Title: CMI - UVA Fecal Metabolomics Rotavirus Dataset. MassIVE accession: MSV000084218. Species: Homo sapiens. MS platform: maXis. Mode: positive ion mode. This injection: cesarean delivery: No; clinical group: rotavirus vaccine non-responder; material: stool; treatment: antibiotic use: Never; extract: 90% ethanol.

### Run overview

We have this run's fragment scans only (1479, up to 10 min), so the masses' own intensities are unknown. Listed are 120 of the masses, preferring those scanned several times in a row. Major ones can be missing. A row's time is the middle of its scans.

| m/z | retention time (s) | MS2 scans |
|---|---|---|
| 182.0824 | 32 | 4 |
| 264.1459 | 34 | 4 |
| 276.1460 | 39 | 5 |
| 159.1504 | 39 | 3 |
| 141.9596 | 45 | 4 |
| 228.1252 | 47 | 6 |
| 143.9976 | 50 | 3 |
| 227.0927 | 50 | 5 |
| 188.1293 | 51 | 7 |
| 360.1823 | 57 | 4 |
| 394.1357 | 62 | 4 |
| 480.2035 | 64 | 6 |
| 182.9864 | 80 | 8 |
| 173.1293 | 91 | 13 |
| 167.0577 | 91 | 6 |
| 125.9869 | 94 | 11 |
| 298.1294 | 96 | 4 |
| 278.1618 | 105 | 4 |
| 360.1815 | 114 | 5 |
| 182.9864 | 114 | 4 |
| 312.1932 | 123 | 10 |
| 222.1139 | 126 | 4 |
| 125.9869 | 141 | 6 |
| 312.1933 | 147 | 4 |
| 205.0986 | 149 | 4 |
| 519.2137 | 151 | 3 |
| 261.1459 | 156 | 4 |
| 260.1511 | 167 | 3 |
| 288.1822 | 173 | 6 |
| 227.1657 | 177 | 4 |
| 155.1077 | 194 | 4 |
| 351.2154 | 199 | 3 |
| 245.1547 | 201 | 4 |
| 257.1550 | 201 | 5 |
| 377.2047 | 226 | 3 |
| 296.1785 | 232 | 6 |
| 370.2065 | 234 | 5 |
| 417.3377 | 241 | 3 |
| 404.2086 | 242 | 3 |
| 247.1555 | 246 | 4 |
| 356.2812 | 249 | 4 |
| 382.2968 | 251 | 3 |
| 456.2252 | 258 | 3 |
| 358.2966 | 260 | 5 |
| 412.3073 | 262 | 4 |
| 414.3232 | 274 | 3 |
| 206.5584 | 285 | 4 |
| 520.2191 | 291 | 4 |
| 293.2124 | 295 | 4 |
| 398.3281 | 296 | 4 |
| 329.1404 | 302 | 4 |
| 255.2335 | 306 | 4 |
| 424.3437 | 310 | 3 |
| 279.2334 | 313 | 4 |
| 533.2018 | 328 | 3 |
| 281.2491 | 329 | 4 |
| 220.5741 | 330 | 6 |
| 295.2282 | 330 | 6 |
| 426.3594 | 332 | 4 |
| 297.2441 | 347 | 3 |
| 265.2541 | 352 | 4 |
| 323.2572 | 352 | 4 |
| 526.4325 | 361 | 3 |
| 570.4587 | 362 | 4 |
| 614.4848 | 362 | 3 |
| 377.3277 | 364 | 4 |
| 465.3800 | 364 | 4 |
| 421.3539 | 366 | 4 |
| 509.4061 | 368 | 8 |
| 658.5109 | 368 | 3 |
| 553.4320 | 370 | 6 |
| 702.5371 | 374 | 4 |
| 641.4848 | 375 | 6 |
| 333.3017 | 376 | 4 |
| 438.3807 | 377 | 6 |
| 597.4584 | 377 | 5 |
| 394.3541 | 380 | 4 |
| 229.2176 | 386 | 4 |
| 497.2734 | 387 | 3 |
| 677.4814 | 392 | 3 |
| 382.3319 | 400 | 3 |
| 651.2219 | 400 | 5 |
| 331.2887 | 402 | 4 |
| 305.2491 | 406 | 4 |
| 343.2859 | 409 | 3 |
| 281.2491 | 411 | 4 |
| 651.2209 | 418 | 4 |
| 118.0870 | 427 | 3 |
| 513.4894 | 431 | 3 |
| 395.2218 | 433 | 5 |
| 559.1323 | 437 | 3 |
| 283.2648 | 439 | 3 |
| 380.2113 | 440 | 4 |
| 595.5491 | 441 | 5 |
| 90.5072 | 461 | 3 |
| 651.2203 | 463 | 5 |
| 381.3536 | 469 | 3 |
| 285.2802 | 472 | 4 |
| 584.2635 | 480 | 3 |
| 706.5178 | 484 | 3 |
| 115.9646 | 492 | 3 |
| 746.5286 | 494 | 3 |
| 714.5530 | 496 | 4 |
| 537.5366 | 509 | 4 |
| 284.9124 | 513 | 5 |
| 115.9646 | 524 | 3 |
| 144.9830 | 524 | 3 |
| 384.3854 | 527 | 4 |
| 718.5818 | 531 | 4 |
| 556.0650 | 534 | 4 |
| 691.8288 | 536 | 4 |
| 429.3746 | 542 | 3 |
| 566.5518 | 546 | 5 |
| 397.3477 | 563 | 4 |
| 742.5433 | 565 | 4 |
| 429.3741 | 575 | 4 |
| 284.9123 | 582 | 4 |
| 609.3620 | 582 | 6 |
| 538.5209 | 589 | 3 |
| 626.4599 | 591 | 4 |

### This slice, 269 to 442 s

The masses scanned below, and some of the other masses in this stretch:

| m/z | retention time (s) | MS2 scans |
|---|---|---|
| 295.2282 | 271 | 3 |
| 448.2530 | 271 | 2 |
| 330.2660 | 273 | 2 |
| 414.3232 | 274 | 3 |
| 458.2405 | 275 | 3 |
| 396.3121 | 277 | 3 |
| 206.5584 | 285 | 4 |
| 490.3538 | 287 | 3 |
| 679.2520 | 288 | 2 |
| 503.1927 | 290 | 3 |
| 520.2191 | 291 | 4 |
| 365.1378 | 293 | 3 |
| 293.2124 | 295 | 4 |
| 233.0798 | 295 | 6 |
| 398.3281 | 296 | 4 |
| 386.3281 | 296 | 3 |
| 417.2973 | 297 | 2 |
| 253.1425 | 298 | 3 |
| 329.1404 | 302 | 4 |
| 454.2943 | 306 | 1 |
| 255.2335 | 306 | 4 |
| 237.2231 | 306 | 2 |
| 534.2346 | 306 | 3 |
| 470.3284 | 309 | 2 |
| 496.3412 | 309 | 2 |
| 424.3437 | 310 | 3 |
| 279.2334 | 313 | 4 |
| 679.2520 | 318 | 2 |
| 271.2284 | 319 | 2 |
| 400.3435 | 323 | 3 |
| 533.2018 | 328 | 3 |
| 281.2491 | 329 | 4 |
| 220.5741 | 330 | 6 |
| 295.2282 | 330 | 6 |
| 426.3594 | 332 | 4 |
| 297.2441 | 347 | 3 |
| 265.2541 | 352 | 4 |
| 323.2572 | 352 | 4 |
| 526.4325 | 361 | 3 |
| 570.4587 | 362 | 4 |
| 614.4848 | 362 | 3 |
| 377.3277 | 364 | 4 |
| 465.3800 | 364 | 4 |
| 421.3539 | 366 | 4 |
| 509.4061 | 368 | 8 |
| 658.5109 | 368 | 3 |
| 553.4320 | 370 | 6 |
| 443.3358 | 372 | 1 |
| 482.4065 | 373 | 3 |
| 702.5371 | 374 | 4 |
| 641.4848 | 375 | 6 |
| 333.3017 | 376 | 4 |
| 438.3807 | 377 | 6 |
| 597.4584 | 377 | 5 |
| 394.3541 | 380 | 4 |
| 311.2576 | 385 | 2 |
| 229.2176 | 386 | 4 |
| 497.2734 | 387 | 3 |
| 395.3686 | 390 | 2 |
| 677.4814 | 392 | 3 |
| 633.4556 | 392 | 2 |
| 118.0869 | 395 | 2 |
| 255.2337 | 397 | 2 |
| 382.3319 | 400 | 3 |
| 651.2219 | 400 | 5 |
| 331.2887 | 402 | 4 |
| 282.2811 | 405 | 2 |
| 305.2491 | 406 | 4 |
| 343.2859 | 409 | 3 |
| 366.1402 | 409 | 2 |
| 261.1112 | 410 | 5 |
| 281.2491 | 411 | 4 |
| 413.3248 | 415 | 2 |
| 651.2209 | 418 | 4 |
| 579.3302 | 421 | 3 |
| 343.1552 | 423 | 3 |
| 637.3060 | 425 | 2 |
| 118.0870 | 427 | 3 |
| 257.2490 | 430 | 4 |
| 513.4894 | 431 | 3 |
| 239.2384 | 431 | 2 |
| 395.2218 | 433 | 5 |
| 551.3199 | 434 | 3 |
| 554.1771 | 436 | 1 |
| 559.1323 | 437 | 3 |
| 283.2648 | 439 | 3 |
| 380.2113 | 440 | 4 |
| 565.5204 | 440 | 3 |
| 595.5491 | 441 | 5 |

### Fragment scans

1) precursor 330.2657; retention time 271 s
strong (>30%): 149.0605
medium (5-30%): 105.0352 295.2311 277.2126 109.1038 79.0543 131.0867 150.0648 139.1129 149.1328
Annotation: Ion formula C18H36NO4+; adduct and structure open. Estimated probability 0.92.
Peak formulas, by exact mass:
  79.0543 C6H7+
  131.0867 C10H11+
  139.1129 C9H15O+
  149.0605 C9H9O2+
  149.1328 C11H17+

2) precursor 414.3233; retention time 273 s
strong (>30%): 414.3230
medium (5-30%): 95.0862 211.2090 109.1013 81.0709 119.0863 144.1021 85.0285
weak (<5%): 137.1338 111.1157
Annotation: Ion formula probably C23H44NO5+.

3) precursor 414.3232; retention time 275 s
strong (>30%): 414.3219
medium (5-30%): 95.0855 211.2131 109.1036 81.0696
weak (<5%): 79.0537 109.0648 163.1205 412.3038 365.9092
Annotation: Ion formula probably C23H44NO5+.

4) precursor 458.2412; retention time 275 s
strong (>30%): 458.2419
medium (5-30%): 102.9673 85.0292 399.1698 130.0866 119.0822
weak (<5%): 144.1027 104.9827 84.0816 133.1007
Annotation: Small ions: 144.1027 C7H14NO2+, 119.0822 C4H11N2O2+, 85.0292 C4H5O2+, 84.0816 C5H10N+. Possible markers: 84.0816 (lysine or pipecolate immonium). Formula candidates: C23H40NO4S2+, score 0.08.

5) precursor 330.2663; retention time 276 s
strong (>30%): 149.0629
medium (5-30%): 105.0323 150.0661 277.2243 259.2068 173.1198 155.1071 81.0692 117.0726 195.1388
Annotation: Ion formula probably C18H36NO4+. Much of the strong signal is not assigned to this ion.

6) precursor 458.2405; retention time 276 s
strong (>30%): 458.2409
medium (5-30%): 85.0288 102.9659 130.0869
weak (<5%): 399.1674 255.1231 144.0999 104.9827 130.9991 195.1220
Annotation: Ion formula probably C22H36NO9+. Estimated probability 0.57.
Peak formulas, by exact mass:
  85.0288 C4H5O2+
  104.9827 C2HO5+
  130.0869 C6H12NO2+
  130.9991 C4H3O5+
  255.1231 C13H19O5+
  399.1674 C19H27O9+
  458.2409 C22H36NO9+ (precursor)

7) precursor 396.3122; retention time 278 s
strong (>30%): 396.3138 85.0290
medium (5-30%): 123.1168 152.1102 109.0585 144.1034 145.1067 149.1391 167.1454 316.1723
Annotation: Ion formula probably C23H42NO4+.

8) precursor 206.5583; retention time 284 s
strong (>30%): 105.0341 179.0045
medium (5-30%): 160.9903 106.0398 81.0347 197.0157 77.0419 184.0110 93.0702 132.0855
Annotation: No confident match or formula.

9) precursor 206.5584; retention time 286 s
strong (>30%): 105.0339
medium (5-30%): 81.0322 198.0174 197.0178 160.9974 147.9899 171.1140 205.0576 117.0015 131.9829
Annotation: Unassigned.

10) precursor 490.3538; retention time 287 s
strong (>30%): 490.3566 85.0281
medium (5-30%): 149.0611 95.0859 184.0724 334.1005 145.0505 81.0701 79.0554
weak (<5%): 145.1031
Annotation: Ion formula probably C29H48NO5+. Estimated probability 0.56.
Peak formulas, by exact mass:
  79.0554 C6H7+
  81.0701 C6H9+
  85.0281 C4H5O2+
  95.0859 C7H11+
  145.0505 C6H9O4+
  149.0611 C9H9O2+
  490.3566 C29H48NO5+ (precursor)

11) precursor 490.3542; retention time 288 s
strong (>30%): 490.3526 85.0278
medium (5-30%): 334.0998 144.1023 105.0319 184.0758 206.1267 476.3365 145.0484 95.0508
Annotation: Ion formula probably C29H48NO5+. This scan alone may not settle the call.

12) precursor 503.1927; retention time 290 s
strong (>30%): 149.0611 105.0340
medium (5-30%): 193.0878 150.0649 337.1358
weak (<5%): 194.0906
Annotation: Ion formula probably C26H31O10+. This scan alone may not settle the call. Estimated probability 0.73.
Peak formulas, by exact mass:
  105.0340 C7H5O+
  149.0611 C9H9O2+
  193.0878 C11H13O3+

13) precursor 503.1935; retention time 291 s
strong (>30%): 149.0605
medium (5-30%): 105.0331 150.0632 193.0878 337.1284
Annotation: Ion C26H31O10+, likely [M+H]+ of C26H30O10; structure open. This scan alone may not settle the call. Estimated probability 0.75.
Peak formulas, by exact mass:
  105.0331 C7H5O+
  149.0605 C9H9O2+
  193.0878 C11H13O3+
  337.1284 C17H21O7+
Possible structures for C26H30O10 [M+H]+ (probability):
  12% O=C(CCC(=O)OCCOCCOC(=O)c1ccccc1)OCCOCCOC(=O)c1ccccc1 (in silico)
  88% something else

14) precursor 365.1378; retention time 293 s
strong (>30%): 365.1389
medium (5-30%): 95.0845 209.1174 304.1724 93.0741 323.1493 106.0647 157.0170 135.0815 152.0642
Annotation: Ion formula probably C20H22NaO5+.

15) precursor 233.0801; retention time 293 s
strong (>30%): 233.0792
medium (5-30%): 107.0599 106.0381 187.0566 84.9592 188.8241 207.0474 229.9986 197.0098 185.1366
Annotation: Ion formula probably C11H14NaO4+. This scan alone may not settle the call. Much of the strong signal is not assigned to this ion.

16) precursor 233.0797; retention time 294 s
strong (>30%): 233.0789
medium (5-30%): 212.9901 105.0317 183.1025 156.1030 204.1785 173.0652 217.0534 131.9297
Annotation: Ion formula probably C11H14NaO4+. This scan alone may not settle the call.

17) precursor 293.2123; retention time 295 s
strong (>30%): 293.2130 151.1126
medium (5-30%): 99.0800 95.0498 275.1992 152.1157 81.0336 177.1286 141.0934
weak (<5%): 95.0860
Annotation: Ion formula C18H29O3+; adduct and structure open. This scan alone may not settle the call. Estimated probability 0.96.
Peak formulas, by exact mass:
  81.0336 C5H5O+
  95.0498 C6H7O+
  95.0860 C7H11+
  99.0800 C6H11O+
  151.1126 C10H15O+
  177.1286 C12H17O+
  293.2130 C18H29O3+ (precursor)

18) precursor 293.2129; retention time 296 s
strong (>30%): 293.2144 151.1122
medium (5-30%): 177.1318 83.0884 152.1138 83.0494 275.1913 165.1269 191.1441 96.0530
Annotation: Ion formula probably C18H29O3+. Estimated probability 0.86.
Peak formulas, by exact mass:
  83.0494 C5H7O+
  151.1122 C10H15O+
  191.1441 C13H19O+
  293.2144 C18H29O3+ (precursor)
Possible structures for C18H28O3 [M+H]+ (probability):
  14% 12,13(S)-EOTrE, CCC=CCC1OC1=CC=CCCCCCCCC(=O)O
  10% Mueggelone, CCC=CCC1OC1C=CC1CCCCCCCC(=O)O1
  76% something else

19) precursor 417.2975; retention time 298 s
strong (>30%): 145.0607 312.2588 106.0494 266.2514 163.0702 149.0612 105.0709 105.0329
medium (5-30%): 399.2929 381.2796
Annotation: Ion formula C21H41N2O6+; adduct and structure open. This scan alone may not settle the call.

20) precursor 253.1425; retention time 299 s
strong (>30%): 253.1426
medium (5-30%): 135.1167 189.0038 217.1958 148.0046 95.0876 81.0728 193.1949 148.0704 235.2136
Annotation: Ion formula probably C12H22NaO4+. This scan alone may not settle the call.

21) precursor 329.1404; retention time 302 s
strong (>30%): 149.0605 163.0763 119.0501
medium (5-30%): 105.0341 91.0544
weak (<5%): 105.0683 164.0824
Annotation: [M+H]+ of C19H20O5; best candidate, uncertain: 2-(2-benzoyloxyethoxy)ethyl 4-methylbenzoate, Cc1ccc(C(=O)OCCOCCOC(=O)c2ccccc2)cc1. Estimated probability 0.60. Class: Benzene and substituted derivatives.
Peak formulas, by exact mass:
  91.0544 C7H7+
  105.0341 C7H5O+
  119.0501 C8H7O+
  149.0605 C9H9O2+
  163.0763 C10H11O2+
Possible structures for C19H20O5 [M+H]+ (probability):
  60% 2-(2-benzoyloxyethoxy)ethyl 4-methylbenzoate, Cc1ccc(C(=O)OCCOCCOC(=O)c2ccccc2)cc1
  40% something else

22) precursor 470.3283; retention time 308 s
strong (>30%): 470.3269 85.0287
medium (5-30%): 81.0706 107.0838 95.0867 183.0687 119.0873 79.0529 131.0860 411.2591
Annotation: Small ions: 131.0860 C10H11+, 95.0867 C7H11+, 85.0287 C4H5O2+, 81.0706 C6H9+.

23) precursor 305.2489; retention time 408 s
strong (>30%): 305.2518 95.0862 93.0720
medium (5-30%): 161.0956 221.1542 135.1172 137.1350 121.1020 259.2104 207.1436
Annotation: Small ions: 135.1172 C10H15+, 121.1020 C9H13+, 95.0862 C7H11+.

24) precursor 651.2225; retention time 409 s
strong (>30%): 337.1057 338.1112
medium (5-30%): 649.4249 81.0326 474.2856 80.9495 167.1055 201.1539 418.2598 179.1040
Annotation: Ion formula probably C36H36NaO10+. Estimated probability 0.59.
Peak formulas, by exact mass:
  167.1055 C8H16NaO2+
  337.1057 C18H18NaO5+

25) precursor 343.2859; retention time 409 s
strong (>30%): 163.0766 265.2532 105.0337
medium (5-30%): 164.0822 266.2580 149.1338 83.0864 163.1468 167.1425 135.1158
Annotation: Ion formula C20H39O4+; adduct and structure open.

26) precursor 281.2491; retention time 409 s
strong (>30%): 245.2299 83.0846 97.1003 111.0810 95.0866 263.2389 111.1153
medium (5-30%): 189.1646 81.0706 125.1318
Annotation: Ion formula C18H33O2+; adduct and structure open. This scan alone may not settle the call.

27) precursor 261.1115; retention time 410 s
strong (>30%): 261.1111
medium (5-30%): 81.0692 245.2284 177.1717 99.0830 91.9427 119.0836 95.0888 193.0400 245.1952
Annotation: Ion formula probably C13H18NaO4+. This scan alone may not settle the call.

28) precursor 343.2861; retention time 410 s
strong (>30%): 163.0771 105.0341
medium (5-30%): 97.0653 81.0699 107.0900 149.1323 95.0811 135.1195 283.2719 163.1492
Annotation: Ion formula probably C20H39O4+. Estimated probability 0.83.
Peak formulas, by exact mass:
  81.0699 C6H9+
  97.0653 C6H9O+
  105.0341 C7H5O+
  149.1323 C11H17+
  163.1492 C12H19+

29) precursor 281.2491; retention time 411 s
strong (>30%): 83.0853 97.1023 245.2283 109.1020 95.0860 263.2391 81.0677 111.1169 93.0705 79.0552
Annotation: Ion formula C18H33O2+; adduct and structure open. Estimated probability 1.00.
Peak formulas, by exact mass:
  79.0552 C6H7+
  83.0853 C6H11+
  93.0705 C7H9+
  95.0860 C7H11+
  97.1023 C7H13+
  109.1020 C8H13+
  111.1169 C8H15+
  245.2283 C18H29+
  263.2391 C18H31O+

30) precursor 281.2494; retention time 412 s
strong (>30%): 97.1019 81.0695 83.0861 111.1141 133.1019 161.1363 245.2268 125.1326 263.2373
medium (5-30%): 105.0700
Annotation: Ion formula C18H33O2+; adduct and structure open.

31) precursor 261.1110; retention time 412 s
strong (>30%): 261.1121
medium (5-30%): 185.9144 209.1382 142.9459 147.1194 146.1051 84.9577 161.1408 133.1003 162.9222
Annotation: Ion formula probably C13H18NaO4+. This scan alone may not settle the call.

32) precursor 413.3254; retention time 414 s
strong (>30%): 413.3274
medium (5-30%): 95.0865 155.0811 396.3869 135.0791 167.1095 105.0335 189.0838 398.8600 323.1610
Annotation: Small ions: 95.0865 C7H11+.

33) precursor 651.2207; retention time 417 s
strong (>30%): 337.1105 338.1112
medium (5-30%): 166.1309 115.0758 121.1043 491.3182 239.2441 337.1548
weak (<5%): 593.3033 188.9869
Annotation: Ion formula probably C36H36NaO10+. This scan alone may not settle the call. Estimated probability 0.78.
Peak formulas, by exact mass:
  115.0758 C6H11O2+

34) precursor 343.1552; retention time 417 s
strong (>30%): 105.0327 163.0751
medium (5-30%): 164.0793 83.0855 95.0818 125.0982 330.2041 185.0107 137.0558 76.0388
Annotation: Ion formula C20H23O5+; adduct and structure open.

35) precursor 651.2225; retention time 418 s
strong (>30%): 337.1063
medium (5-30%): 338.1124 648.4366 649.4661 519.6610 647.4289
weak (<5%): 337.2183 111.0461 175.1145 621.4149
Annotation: Ion formula probably C36H36NaO10+. Estimated probability 0.62.
Peak formulas, by exact mass:
  337.1063 C18H18NaO5+
  337.2183 C23H29O2+

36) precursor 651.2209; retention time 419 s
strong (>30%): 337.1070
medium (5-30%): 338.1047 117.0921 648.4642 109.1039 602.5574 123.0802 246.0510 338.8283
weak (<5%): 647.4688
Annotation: Ion formula probably C36H36NaO10+. This scan alone may not settle the call. Estimated probability 0.77.
Peak formulas, by exact mass:
  117.0921 C6H13O2+
  123.0802 C8H11O+

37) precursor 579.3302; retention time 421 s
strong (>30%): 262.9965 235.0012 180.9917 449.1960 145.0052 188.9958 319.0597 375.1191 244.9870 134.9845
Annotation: Ion formula probably C28H52O10P+. Estimated probability 0.67.
Peak formulas, by exact mass:
  134.9845 C3H4O4P+
  145.0052 C5H6O3P+
  188.9958 C6H6O5P+
  235.0012 C7H8O7P+
  244.9870 C8H6O7P+
  262.9965 C8H8O8P+
  449.1960 C20H34O9P+

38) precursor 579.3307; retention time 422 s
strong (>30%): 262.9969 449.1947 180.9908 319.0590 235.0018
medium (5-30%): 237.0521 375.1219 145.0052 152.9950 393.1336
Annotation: Ion formula probably C28H52O10P+. Estimated probability 0.67.
Peak formulas, by exact mass:
  145.0052 C5H6O3P+
  152.9950 C3H6O5P+
  180.9908 C4H6O6P+
  235.0018 C7H8O7P+
  262.9969 C8H8O8P+
  393.1336 C16H26O9P+
  449.1947 C20H34O9P+

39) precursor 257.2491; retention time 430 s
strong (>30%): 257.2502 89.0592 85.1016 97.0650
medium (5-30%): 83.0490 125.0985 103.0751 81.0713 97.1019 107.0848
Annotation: Ion formula C16H33O2+; adduct and structure open. Possibly formed in the source. Estimated probability 1.00.
Peak formulas, by exact mass:
  83.0490 C5H7O+
  85.1016 C6H13+
  97.0650 C6H9O+
  97.1019 C7H13+
  103.0751 C5H11O2+
  257.2502 C16H33O2+ (precursor)

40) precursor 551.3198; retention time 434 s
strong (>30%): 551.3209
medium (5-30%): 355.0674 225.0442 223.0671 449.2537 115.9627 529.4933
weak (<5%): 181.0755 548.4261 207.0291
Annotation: Unassigned.

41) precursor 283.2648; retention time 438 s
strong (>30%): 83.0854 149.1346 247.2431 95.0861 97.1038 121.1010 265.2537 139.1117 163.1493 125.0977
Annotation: Ion formula C18H35O2+; adduct and structure open. Estimated probability 1.00.
Peak formulas, by exact mass:
  83.0854 C6H11+
  95.0861 C7H11+
  121.1010 C9H13+
  125.0977 C8H13O+
  139.1117 C9H15O+
  247.2431 C18H31+
  265.2537 C18H33O+

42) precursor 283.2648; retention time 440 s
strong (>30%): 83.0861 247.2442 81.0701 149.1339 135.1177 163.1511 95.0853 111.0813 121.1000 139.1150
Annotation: Ion formula C18H35O2+; adduct and structure open. Estimated probability 1.00.
Peak formulas, by exact mass:
  81.0701 C6H9+
  83.0861 C6H11+
  95.0853 C7H11+
  111.0813 C7H11O+
  135.1177 C10H15+
  149.1339 C11H17+
  247.2442 C18H31+

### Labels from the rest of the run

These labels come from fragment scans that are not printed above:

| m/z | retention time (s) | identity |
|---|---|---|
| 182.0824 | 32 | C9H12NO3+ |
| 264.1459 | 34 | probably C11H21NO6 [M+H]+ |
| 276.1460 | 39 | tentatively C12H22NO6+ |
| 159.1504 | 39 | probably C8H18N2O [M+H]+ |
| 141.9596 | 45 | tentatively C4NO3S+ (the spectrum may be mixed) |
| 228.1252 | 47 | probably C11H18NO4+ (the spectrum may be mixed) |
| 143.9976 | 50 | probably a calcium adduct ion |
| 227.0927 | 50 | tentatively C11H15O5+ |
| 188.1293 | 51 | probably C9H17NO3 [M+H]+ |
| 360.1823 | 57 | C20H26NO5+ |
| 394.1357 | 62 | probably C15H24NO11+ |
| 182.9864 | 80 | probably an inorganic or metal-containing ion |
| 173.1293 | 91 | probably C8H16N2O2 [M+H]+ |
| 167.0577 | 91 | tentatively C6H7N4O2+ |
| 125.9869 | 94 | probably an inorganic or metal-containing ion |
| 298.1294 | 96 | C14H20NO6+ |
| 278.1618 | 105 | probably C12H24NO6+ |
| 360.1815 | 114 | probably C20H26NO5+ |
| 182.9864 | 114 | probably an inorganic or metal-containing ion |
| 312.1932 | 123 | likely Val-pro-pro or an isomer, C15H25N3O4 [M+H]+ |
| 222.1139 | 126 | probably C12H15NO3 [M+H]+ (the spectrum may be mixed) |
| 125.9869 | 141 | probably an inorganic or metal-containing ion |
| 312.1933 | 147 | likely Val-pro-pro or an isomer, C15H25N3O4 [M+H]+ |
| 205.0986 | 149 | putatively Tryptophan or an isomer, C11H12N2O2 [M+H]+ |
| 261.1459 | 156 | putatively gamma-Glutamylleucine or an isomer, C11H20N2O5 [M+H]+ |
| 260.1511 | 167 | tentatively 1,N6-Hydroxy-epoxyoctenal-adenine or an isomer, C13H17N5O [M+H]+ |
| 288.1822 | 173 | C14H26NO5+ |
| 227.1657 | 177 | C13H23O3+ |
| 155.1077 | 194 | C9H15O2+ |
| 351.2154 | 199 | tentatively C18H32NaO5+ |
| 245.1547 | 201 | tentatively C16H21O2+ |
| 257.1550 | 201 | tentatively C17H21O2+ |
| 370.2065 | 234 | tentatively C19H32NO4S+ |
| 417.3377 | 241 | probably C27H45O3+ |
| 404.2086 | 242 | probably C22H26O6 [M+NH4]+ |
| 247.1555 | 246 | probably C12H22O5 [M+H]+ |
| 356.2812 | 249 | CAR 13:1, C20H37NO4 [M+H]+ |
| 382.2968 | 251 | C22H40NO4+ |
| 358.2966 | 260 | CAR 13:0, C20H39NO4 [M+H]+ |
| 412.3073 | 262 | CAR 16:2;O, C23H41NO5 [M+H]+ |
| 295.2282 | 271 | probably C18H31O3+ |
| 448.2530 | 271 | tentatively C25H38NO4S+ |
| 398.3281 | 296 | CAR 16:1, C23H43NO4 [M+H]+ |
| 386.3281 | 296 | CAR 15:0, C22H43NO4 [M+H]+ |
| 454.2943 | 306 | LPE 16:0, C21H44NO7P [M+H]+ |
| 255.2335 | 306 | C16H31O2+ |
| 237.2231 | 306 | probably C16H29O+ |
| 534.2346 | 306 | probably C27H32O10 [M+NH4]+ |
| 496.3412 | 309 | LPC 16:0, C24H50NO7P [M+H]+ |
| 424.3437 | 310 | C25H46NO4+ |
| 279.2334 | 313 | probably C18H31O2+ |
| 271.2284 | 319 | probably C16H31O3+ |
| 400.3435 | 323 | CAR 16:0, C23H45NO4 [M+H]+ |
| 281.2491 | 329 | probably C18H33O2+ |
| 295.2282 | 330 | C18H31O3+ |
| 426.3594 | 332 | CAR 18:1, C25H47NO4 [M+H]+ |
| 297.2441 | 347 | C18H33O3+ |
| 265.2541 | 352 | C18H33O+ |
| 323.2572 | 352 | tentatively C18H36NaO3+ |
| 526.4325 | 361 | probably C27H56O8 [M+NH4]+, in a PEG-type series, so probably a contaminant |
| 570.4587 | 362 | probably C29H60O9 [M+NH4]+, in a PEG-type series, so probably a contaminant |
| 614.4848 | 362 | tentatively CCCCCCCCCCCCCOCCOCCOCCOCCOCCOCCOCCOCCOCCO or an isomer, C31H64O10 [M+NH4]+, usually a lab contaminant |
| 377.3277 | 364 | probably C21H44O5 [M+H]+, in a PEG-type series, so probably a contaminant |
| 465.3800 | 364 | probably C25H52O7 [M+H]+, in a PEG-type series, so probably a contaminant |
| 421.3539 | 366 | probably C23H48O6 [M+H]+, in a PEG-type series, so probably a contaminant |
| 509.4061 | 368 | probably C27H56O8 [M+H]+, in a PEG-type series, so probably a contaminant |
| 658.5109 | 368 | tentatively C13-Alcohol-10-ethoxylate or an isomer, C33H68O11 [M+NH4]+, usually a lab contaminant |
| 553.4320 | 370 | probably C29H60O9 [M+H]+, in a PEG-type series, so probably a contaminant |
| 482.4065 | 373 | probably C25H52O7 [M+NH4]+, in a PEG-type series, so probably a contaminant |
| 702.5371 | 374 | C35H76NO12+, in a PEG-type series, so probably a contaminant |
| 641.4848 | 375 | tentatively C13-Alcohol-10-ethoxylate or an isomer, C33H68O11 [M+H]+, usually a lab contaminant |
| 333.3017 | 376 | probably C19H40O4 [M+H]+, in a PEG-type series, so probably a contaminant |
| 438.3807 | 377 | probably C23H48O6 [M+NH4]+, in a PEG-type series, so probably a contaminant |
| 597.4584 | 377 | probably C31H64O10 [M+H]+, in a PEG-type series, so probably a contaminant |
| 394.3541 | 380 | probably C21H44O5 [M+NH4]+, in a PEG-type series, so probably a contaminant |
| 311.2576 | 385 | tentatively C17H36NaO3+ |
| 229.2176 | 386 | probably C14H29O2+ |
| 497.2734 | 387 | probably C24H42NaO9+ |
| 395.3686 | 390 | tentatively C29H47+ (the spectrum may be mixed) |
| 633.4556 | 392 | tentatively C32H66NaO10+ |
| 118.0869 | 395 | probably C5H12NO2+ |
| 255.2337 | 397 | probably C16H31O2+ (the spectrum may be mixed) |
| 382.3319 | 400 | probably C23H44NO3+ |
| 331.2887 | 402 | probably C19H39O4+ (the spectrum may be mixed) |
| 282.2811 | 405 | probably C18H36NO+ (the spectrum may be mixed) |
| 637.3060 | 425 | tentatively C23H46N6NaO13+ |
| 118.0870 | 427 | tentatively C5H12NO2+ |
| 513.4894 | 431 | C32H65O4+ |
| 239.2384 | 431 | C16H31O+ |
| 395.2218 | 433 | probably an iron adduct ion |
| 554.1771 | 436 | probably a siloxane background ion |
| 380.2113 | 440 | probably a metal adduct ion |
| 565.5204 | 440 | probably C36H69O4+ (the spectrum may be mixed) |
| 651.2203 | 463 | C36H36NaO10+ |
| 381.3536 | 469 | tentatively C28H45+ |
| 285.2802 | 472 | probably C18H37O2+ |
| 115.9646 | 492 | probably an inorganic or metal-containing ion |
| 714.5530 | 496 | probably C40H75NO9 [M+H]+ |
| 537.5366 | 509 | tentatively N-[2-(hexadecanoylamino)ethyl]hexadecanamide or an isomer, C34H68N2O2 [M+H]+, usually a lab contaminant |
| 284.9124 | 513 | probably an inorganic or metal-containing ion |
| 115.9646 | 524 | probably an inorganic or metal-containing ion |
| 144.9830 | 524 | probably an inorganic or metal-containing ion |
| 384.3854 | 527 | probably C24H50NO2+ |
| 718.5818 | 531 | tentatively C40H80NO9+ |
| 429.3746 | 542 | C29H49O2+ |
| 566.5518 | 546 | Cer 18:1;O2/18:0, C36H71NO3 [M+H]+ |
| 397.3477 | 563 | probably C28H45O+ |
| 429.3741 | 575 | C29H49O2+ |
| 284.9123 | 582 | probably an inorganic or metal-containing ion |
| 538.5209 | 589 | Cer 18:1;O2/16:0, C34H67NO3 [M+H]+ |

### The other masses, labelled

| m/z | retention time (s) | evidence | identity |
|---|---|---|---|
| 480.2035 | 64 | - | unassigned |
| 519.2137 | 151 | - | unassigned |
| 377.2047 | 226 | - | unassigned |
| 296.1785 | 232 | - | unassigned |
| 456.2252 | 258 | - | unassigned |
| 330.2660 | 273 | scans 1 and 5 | C18H36NO4+ |
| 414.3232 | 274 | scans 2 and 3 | tentatively C23H44NO5+ |
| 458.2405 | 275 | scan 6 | tentatively C22H36NO9+ |
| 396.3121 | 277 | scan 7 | tentatively C23H42NO4+ |
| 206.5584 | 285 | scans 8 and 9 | unassigned |
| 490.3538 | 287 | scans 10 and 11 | tentatively C29H48NO5+ |
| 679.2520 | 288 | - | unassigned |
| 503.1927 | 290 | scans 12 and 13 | probably C26H30O10 [M+H]+ |
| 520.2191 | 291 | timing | probably [M+NH4]+ of the molecule that gives 503.1927 (C26H30O10) |
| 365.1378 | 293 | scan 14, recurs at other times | tentatively C20H22NaO5+ (perhaps background, or a peak's tail) |
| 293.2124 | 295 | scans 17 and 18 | probably C18H29O3+ |
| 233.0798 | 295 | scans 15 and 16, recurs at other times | tentatively C11H14NaO4+ (the spectrum may be mixed) (perhaps background, or a peak's tail) |
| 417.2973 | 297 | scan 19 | probably C21H41N2O6+ |
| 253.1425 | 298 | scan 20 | tentatively C12H22NaO4+ |
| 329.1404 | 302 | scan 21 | tentatively 2-(2-benzoyloxyethoxy)ethyl 4-methylbenzoate, C19H20O5 [M+H]+, usually a lab contaminant |
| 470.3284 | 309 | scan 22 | unassigned |
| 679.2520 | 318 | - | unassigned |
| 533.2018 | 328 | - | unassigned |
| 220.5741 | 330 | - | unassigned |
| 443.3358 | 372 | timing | probably [M+Na]+ of the molecule that gives 438.3807 (C23H48O6), in a PEG-type series, so probably a contaminant |
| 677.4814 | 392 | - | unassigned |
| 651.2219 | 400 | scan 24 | tentatively C36H36NaO10+ |
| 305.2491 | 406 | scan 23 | unassigned |
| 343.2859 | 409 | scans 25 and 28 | probably C20H39O4+ |
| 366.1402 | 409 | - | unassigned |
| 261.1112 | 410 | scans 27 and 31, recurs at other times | tentatively C13H18NaO4+ (perhaps background, or a peak's tail) |
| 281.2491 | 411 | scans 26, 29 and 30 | probably C18H33O2+ |
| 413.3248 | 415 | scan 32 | unassigned |
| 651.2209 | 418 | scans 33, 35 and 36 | tentatively C36H36NaO10+ |
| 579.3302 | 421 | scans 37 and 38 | tentatively C28H52O10P+ |
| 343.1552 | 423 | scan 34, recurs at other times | probably C20H23O5+ (perhaps background, or a peak's tail) |
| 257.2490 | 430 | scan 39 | C16H33O2+ |
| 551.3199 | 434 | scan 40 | unassigned |
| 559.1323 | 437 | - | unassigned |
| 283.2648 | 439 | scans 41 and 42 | C18H35O2+ |
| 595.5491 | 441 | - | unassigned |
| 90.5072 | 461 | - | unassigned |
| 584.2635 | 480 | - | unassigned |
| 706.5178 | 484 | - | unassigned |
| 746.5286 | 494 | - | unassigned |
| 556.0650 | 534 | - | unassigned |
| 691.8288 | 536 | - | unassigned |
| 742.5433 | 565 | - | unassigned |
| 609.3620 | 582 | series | probably an ethoxylated polymer, in a series 44.026 Da apart in neutral mass |
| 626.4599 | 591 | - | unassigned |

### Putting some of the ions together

- At 290 s, 2 masses probably come from one molecule, C26H30O10: 503.1927 [M+H]+ and 520.2191 [M+NH4]+.
- At 377 s, 2 masses probably come from one molecule, C23H48O6, in a PEG-type series, so probably a contaminant: 438.3807 [M+NH4]+ and 443.3358 [M+Na]+.